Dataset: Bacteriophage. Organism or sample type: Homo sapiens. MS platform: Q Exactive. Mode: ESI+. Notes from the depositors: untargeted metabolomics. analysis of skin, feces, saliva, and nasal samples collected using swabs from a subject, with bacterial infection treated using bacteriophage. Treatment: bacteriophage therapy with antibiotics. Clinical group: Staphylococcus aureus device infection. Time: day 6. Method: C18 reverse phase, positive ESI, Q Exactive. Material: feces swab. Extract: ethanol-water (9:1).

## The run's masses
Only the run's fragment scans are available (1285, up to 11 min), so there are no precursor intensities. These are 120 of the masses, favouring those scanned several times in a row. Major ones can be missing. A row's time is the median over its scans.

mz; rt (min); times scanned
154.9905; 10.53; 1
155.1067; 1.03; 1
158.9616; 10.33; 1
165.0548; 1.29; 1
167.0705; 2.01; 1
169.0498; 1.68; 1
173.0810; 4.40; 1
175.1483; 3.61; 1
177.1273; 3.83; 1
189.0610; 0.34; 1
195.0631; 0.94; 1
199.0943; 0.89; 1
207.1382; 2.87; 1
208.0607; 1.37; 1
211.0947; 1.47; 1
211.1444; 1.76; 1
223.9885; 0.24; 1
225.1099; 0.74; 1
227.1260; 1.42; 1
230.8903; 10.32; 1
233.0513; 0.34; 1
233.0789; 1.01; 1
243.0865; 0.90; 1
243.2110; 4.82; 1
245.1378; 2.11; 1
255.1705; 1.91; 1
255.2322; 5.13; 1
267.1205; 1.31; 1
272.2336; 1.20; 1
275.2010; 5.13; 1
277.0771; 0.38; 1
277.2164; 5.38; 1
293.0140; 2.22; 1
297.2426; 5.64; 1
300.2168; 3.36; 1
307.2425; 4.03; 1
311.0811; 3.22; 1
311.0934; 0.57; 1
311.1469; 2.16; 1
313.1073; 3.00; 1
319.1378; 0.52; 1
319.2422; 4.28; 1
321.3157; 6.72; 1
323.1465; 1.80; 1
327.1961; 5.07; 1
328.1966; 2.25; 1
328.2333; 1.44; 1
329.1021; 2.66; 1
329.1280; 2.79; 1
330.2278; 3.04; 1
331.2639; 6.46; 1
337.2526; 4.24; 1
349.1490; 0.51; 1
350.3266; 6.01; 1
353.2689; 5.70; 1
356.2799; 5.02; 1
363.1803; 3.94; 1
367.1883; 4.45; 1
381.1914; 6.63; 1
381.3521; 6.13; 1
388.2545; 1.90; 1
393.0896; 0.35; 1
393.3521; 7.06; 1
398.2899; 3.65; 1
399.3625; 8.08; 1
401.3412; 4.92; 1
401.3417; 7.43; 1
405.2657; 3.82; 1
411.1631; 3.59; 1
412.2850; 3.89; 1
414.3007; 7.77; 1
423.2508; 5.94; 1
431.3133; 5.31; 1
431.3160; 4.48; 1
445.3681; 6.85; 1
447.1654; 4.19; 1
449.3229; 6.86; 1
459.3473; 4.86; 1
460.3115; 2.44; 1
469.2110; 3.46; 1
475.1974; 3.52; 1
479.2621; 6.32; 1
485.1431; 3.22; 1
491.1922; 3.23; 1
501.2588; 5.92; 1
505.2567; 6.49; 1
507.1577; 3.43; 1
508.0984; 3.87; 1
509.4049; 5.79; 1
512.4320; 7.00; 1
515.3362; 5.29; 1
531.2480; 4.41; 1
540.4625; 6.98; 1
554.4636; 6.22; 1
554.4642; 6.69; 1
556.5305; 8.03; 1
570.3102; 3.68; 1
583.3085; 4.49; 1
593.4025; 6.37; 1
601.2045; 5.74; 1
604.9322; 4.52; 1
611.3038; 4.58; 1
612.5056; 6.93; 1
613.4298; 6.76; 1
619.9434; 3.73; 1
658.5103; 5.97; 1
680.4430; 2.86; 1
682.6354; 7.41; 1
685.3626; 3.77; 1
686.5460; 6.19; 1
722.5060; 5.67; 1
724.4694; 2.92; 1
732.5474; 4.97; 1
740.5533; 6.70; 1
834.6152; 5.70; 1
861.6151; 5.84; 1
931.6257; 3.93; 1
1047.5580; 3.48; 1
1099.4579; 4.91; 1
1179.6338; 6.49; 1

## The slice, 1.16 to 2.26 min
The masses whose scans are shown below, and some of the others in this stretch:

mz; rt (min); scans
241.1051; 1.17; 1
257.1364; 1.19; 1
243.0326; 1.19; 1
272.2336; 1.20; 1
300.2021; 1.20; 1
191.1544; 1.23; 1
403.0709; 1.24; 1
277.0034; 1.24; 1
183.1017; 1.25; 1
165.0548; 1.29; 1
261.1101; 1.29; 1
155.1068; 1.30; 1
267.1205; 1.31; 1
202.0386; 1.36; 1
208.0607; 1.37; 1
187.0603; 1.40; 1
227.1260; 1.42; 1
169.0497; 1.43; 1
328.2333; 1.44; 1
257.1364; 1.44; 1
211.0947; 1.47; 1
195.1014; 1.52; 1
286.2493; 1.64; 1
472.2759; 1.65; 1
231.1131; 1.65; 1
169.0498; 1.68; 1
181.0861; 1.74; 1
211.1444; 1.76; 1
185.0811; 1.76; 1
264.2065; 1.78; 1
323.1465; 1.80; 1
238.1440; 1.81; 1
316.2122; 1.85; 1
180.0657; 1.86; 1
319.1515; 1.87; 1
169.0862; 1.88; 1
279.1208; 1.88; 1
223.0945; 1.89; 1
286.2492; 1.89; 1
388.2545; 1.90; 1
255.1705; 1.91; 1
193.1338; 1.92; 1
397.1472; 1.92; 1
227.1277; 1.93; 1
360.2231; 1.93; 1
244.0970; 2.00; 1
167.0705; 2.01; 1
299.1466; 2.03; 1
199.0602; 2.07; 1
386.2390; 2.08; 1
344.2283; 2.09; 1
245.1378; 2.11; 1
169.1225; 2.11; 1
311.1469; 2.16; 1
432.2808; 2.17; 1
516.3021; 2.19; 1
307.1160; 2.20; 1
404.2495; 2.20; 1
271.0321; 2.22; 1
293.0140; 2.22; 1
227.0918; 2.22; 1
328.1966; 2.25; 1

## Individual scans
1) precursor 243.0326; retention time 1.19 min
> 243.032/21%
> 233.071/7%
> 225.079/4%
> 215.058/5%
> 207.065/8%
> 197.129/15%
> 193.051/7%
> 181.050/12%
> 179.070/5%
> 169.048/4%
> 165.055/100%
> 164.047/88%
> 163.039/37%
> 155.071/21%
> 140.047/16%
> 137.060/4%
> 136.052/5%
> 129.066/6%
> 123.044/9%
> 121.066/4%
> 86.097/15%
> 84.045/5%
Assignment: Small ions: 155.071 C8H11O3+, 123.044 C7H7O2+. Formula: undetermined. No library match.

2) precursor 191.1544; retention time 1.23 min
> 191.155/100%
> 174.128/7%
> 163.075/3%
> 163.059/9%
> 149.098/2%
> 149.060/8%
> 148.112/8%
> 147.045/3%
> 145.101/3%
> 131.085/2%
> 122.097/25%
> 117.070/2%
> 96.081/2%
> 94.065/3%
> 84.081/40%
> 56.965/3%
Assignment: Ion formula C12H19N2+; adduct and structure open.
Peak assignments:
  84.081 C5H10N+
  94.065 C6H8N+ loss of C6H11N
  96.081 C6H10N+ loss of C6H9N
  117.070 C9H9+ loss of C3H10N2
  122.097 C8H12N+ loss of C4H7N
  131.085 C10H11+ loss of C2H8N2
  145.101 C11H13+ loss of CH6N2
  148.112 C10H14N+ loss of C2H5N
  174.128 C12H16N+ loss of NH3
  191.155 C12H19N2+ precursor

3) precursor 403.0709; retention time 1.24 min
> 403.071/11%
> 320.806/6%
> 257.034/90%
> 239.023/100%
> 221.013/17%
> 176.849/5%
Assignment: Ranked ion formulas (unconfirmed): C16H21O8P2+ 0.16. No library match.

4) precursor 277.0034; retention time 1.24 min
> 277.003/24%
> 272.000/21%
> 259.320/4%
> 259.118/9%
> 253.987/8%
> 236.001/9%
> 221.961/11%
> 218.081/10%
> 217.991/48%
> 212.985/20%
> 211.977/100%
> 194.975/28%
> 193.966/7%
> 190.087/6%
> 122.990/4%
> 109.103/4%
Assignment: Likely inorganic or metal-containing ion.

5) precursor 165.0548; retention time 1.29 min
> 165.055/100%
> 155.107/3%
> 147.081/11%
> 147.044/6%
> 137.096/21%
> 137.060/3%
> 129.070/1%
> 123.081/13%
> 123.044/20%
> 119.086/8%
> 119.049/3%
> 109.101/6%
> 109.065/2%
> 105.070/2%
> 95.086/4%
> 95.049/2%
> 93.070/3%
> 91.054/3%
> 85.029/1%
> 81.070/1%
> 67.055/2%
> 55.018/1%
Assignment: Tentative composition C9H9O3+.

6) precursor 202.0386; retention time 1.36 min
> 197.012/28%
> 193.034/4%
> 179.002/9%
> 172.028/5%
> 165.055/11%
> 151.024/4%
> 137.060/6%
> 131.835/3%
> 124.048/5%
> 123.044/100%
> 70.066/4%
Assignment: Small ions: 137.060 C8H9O2+, 123.044 C7H7O2+. Formula: undetermined. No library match.

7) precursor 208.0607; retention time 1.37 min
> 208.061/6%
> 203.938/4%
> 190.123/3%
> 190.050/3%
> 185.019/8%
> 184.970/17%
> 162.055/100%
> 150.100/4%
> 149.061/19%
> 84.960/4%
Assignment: Likely formula C10H9NO4 ([M+H]+, ion C10H10NO4+).
Peak assignments:
  149.061 C9H9O2+ loss of CHNO2
  162.055 C9H8NO2+ loss of CH2O2
  208.061 C10H10NO4+ precursor

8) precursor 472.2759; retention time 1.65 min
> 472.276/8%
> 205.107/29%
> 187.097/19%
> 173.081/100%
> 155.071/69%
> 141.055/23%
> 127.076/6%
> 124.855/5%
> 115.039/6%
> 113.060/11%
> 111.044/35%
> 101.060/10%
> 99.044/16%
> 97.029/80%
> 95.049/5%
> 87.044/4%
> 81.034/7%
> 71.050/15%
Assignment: Likely formula C20H38O11 ([M+NH4]+, ion C20H42NO11+). Class: Organooxygen compounds.
Candidates for C20H38O11 [M+NH4]+, with the chance of each:
  COCC1OC(OC2(COC)OC(COC)C(OC)C2OC)C(OC)C(OC)C1OC (0.09)
  Methyl cellulose, COCC1OC(OC2C(COC)OC(OC)C(OC)C2OC)C(OC)C(OC)C1OC (0.09)
  COCC1OC(OC2C(OC)OC(COC)C(OC)C2OC)C(OC)C(OC)C1OC (0.04)
  COCC1OC(OCC2OC(COC)(OC)C(OC)C2OC)C(OC)C(OC)C1OC (0.03)
  other (0.75)
Peak assignments:
  71.050 C4H7O+
  81.034 C5H5O+
  95.049 C6H7O+
  97.029 C5H5O2+
  99.044 C5H7O2+
  101.060 C5H9O2+
  111.044 C6H7O2+
  113.060 C6H9O2+
  115.039 C5H7O3+
  127.076 C7H11O2+
  141.055 C7H9O3+
  155.071 C8H11O3+
  173.081 C8H13O4+
  187.097 C9H15O4+
  205.107 C9H17O5+
  472.276 C20H42NO11+ precursor

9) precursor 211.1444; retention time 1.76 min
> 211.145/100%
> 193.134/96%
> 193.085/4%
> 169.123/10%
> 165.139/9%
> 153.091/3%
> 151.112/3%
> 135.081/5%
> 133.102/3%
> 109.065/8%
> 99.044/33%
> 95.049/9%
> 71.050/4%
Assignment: Likely formula C11H18N2O2 ([M+H]+, ion C11H19N2O2+).
Candidates for C11H18N2O2 [M+H]+, with the chance of each:
  8-(1H-imidazol-5-yl)octanoic acid, O=C(O)CCCCCCCc1cnc[nH]1 (0.49)
  other (0.51)
Peak assignments:
  71.050 C4H7O+
  95.049 C6H7O+
  99.044 C5H7O2+
  109.065 C7H9O+
  135.081 C9H11O+ loss of C2H8N2O
  165.139 C10H17N2+ loss of CH2O2
  169.123 C10H17O2+ loss of CH2N2
  193.134 C11H17N2O+ loss of H2O
  211.145 C11H19N2O2+ precursor

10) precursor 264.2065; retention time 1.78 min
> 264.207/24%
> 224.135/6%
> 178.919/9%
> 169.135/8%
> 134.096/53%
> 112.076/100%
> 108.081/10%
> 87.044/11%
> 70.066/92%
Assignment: Likely formula C15H25N3O ([M+H]+, ion C15H26N3O+).
Peak assignments:
  70.066 C4H8N+
  108.081 C7H10N+
  112.076 C6H10NO+
  134.096 C9H12N+
  169.135 C9H17N2O+ loss of C6H9N
  264.207 C15H26N3O+ precursor

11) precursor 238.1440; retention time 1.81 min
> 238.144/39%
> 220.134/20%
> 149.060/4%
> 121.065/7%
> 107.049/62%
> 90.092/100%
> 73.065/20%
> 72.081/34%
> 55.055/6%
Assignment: Likely formula C13H19NO3 ([M+H]+, ion C13H20NO3+).
Candidates for C13H19NO3 [M+H]+, with the chance of each:
  N-(4-hydroxybutyl)-3-(2-hydroxyphenyl)propanamide, O=C(CCc1ccccc1O)NCCCCO (0.31)
  CC(C)(CO)NC(=O)CCc1ccccc1O (0.06)
  other (0.63)
Peak assignments:
  55.055 C4H7+
  72.081 C4H10N+
  73.065 C4H9O+
  90.092 C4H12NO+
  107.049 C7H7O+
  121.065 C8H9O+
  220.134 C13H18NO2+ loss of H2O
  238.144 C13H20NO3+ precursor

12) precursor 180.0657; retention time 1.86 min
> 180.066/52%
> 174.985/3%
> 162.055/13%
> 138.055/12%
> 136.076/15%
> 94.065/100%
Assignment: [M+H]+ of 4-Acetamidobenzoic acid (C9H9NO3); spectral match. CC(=O)Nc1ccc(C(=O)O)cc1. Belongs to Benzene and substituted derivatives.
Peak assignments:
  94.065 C6H8N+ loss of C3H2O3
  136.076 C8H10NO+ loss of CO2
  138.055 C7H8NO2+ loss of C2H2O
  162.055 C9H8NO2+ loss of H2O
  180.066 C9H10NO3+ precursor

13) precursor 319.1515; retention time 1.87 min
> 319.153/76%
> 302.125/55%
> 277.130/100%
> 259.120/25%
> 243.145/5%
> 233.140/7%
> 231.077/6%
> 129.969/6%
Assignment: Tentative composition C14H19N6O3+.
Peak assignments:
  231.077 C12H11N2O3+ loss of C2H8N4
  233.140 C12H17N4O+ loss of C2H2N2O2
  259.120 C13H15N4O2+ loss of CH4N2O
  277.130 C13H17N4O3+ loss of CH2N2
  302.125 C14H16N5O3+ loss of NH3
  319.153 C14H19N6O3+ precursor

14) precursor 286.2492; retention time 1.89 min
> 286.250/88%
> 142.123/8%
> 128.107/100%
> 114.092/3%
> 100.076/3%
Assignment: Likely formula C15H31N3O2 ([M+H]+, ion C15H32N3O2+).
Candidates for C15H31N3O2 [M+H]+, with the chance of each:
  CCCC(=O)NCCCCNCCCNC(=O)CCC (in silico) (0.09)
  CC(C)C(=O)NCCCCNCCCNC(=O)C(C)C (in silico) (0.06)
  other (0.85)
Peak assignments:
  128.107 C7H14NO+
  142.123 C8H16NO+
  286.250 C15H32N3O2+ precursor

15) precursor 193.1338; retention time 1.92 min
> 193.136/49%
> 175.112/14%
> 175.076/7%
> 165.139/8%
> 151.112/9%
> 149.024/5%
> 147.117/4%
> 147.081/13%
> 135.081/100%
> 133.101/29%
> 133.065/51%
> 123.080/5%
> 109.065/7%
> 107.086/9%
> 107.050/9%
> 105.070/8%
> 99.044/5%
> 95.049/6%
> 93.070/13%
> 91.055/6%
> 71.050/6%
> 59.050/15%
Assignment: Ion formula C11H17N2O+; adduct and structure open.
Peak assignments:
  59.050 C3H7O+
  71.050 C4H7O+
  91.055 C7H7+
  93.070 C7H9+
  95.049 C6H7O+ loss of C5H10N2
  105.070 C8H9+ loss of C3H8N2O
  107.050 C7H7O+ loss of C4H10N2
  107.086 C8H11+ loss of C3H6N2O
  109.065 C7H9O+ loss of C4H8N2
  123.080 C8H11O+ loss of C3H6N2
  133.065 C9H9O+ loss of C2H8N2
  133.101 C10H13+ loss of CH4N2O
  135.081 C9H11O+ loss of C2H6N2
  147.081 C10H11O+ loss of CH6N2
  151.112 C10H15O+ loss of CH2N2
  165.139 C10H17N2+ loss of CO
  193.136 C11H17N2O+ precursor

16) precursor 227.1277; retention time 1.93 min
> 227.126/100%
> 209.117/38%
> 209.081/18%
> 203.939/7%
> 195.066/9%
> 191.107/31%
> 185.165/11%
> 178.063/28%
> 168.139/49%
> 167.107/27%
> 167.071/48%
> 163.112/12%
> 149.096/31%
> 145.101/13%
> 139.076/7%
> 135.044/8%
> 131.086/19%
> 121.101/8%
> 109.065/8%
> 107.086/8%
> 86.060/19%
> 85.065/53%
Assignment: Mass differences fit H2O to 209.117, 2 H2O to 191.107, C2H4O2 to 167.107, CH2O2 + H2O to 163.112. Small ions: 167.107 C10H15O2+, 167.071 C9H11O3+, 163.112 C11H15O+, 149.096 C10H13O+, 139.076 C8H11O2+, 121.101 C9H13+, 109.065 C7H9O+, 107.086 C8H11+, 85.065 C5H9O+. Formula: undetermined. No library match.

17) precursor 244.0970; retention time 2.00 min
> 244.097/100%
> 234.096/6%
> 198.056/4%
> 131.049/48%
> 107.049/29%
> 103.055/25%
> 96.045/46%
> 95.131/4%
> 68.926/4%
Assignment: Ion formula C14H14NO3+; adduct and structure open. Class: Phenylpropanoic acids.
Peak assignments:
  96.045 C5H6NO+
  103.055 C8H7+
  107.049 C7H7O+
  131.049 C9H7O+
  198.056 C12H8NO2+ loss of C2H6O
  244.097 C14H14NO3+ precursor

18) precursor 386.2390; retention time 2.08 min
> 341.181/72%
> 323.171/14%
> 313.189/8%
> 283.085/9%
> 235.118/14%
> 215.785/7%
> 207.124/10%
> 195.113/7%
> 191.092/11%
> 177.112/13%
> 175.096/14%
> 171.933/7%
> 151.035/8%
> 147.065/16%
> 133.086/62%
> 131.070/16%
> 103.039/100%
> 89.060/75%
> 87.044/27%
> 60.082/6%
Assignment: Likely formula C16H32O9 ([M+NH4]+, ion C16H36NO9+).
Candidates for C16H32O9 [M+NH4]+, with the chance of each:
  CCOC(=O)COCCOCCOCCOCCOCCOCCO (0.14)
  other (0.86)
Peak assignments:
  87.044 C4H7O2+
  89.060 C4H9O2+
  103.039 C4H7O3+
  131.070 C6H11O3+
  133.086 C6H13O3+
  147.065 C6H11O4+
  175.096 C8H15O4+
  177.112 C8H17O4+
  191.092 C8H15O5+
  323.171 C14H27O8+
  341.181 C14H29O9+ loss of C2H7N

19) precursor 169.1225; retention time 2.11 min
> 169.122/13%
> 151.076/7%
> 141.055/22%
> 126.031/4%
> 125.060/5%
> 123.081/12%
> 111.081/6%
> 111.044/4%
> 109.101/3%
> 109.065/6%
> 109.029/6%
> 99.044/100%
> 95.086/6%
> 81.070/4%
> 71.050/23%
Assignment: Ion formula C10H17O2+; adduct and structure open.
Peak assignments:
  71.050 C4H7O+ loss of C6H10O
  81.070 C6H9+ loss of C4H8O2
  95.086 C7H11+ loss of C3H6O2
  99.044 C5H7O2+ loss of C5H10
  109.065 C7H9O+ loss of C3H8O
  111.044 C6H7O2+ loss of C4H10
  111.081 C7H11O+ loss of C3H6O
  123.081 C8H11O+ loss of C2H6O
  125.060 C7H9O2+ loss of C3H8
  169.122 C10H17O2+ precursor

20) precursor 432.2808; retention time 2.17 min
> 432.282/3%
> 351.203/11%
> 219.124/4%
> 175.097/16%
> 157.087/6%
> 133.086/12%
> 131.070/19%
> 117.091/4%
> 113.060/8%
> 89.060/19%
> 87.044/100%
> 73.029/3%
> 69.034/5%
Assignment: [M+NH4]+ of C18H38O10, probably Nonaethylene glycol, OCCOCCOCCOCCOCCOCCOCCOCCOCCO. Class: Organooxygen compounds.
Candidates for C18H38O10 [M+NH4]+, with the chance of each:
  Nonaethylene glycol, OCCOCCOCCOCCOCCOCCOCCOCCOCCO (0.79)
  other (0.21)
Peak assignments:
  69.034 C4H5O+
  87.044 C4H7O2+
  89.060 C4H9O2+ (*CCOCCO)
  113.060 C6H9O2+
  117.091 C6H13O2+
  131.070 C6H11O3+
  133.086 C6H13O3+ (*CCOCCOCCO)
  157.087 C8H13O3+
  175.097 C8H15O4+
  219.124 C10H19O5+
  351.203 C16H31O8+
  432.282 C18H42NO10+ precursor

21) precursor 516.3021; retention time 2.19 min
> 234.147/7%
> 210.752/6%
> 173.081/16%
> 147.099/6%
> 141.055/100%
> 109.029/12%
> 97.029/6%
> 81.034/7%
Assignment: Small ions: 173.081 C8H13O4+, 141.055 C7H9O3+, 109.029 C6H5O2+, 97.029 C5H5O2+, 81.034 C5H5O+. Formula: undetermined. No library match.

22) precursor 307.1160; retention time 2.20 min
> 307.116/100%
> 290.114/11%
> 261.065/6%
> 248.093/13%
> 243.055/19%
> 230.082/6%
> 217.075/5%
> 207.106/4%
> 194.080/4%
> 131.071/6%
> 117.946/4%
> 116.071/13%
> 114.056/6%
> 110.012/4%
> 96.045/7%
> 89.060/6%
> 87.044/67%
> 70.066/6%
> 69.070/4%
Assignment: Likely formula C14H20O6 ([M+Na]+, ion C14H20NaO6+). A better scan would help confirm this.
Peak assignments:
  69.070 C5H9+
  87.044 C4H7O2+
  89.060 C4H9O2+
  131.071 C6H11O3+
  307.116 C14H20NaO6+ precursor

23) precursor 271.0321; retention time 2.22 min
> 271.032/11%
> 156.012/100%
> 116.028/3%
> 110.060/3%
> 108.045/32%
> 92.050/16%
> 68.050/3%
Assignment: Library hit: sulfamethizole; C9H10N4O2S2; [M+H]+; Cc1nnc(NS(=O)(=O)c2ccc(N)cc2)s1. Compound class: Benzene and substituted derivatives.
Peak assignments:
  92.050 C6H6N+ (*c1ccc(N)cc1)
  108.045 C6H6NO+
  110.060 C6H8NO+
  116.028 C3H6N3S+
  156.012 C6H6NO2S+ (*S(=O)(=O)c1ccc(N)cc1)
  271.032 C9H11N4O2S2+ precursor

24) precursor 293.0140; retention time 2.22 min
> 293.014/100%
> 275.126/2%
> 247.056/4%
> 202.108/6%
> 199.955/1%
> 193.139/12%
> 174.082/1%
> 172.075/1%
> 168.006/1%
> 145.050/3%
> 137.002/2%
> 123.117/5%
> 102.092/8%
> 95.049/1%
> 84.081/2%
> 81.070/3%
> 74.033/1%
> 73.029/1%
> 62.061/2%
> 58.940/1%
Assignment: Appears at about the same time as scan 23, and the two masses fit one molecule, C9H10N4O2S2, as [M+H]+ there and [M+Na]+ here. That would make the ion C9H10N4NaO2S2+.

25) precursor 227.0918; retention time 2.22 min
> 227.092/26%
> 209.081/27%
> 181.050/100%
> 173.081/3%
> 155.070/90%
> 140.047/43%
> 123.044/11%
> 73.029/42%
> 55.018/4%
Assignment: [M+H]+ of C11H14O5, probably COc1cc(C(=O)CCO)cc(OC)c1O. Class: Organooxygen compounds.
Candidates for C11H14O5 [M+H]+, with the chance of each:
  COc1cc(C(=O)CCO)cc(OC)c1O (0.73)
  other (0.27)
Peak assignments:
  73.029 C3H5O2+
  123.044 C7H7O2+
  140.047 C7H8O3+•
  155.070 C8H11O3+ (*c1cc(OC)c(O)c(OC)c1)
  181.050 C9H9O4+ loss of C2H6O
  209.081 C11H13O4+ loss of H2O
  227.092 C11H15O5+ precursor

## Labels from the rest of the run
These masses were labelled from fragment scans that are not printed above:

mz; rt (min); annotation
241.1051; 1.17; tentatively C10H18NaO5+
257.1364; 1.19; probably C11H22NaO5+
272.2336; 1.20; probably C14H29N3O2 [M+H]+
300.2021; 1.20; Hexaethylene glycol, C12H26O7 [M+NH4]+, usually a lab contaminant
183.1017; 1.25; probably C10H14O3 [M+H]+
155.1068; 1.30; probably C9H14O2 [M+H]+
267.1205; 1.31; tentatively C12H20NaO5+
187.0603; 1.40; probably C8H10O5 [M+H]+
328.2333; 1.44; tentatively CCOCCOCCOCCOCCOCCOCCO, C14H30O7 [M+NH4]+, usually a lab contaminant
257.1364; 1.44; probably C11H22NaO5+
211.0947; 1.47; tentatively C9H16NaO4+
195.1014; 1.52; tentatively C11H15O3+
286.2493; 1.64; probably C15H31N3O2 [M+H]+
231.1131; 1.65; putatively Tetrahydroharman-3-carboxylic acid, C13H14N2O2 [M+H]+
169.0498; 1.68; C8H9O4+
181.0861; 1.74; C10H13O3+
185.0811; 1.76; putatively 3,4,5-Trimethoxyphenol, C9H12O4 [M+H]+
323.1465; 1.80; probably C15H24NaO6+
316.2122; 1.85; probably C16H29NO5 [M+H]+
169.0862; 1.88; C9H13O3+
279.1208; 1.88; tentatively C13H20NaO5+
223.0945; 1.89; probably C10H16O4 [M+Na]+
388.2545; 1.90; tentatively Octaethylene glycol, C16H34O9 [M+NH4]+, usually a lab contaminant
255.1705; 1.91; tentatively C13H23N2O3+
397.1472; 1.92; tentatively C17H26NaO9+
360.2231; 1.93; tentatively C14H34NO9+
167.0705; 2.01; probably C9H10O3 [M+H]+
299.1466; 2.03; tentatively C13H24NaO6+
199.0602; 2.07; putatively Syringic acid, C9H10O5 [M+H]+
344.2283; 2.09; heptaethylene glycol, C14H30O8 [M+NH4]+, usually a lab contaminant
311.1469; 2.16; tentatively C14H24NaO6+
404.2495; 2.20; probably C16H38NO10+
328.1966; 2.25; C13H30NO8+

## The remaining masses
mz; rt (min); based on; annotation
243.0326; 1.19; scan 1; unassigned
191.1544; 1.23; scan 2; C12H19N2+
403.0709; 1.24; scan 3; unassigned
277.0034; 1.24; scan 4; probably an inorganic or metal-containing ion
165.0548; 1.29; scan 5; tentatively C9H9O3+
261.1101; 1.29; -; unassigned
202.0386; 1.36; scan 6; unassigned
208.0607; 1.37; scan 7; probably C10H9NO4 [M+H]+
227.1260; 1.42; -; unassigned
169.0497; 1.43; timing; probably [M+H-H2O]+ of the molecule that gives 187.0603 (C8H10O5)
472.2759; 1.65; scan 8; probably C20H38O11 [M+NH4]+
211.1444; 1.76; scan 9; probably C11H18N2O2 [M+H]+
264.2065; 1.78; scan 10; probably C15H25N3O [M+H]+
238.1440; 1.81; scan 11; probably C13H19NO3 [M+H]+
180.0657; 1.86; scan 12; putatively 4-Acetamidobenzoic acid, C9H9NO3 [M+H]+
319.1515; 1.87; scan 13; tentatively C14H19N6O3+
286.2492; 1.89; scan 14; probably C15H31N3O2 [M+H]+
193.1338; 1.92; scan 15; C11H17N2O+
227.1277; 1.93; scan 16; unassigned
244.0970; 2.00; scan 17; C14H14NO3+
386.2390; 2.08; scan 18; probably C16H32O9 [M+NH4]+
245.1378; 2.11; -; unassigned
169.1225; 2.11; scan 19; C10H17O2+
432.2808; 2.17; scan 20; likely Nonaethylene glycol, C18H38O10 [M+NH4]+, usually a lab contaminant
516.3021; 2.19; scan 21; unassigned
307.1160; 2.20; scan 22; probably C14H20O6 [M+Na]+
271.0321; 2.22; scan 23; putatively sulfamethizole, C9H10N4O2S2 [M+H]+, often an added standard
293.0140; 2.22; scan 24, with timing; probably [M+Na]+ of the molecule that gives 271.0321 (putatively sulfamethizole), often an added standard
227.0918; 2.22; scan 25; likely COc1cc(C(=O)CCO)cc(OC)c1O, C11H14O5 [M+H]+

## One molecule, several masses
- At 1.40 min, 2 masses probably come from one molecule, C8H10O5: 187.0603 [M+H]+ and 169.0497 [M+H-H2O]+.
- At 2.22 min, 2 masses probably come from one molecule, putatively sulfamethizole (C9H10N4O2S2), often an added standard: 271.0321 [M+H]+ and 293.0140 [M+Na]+.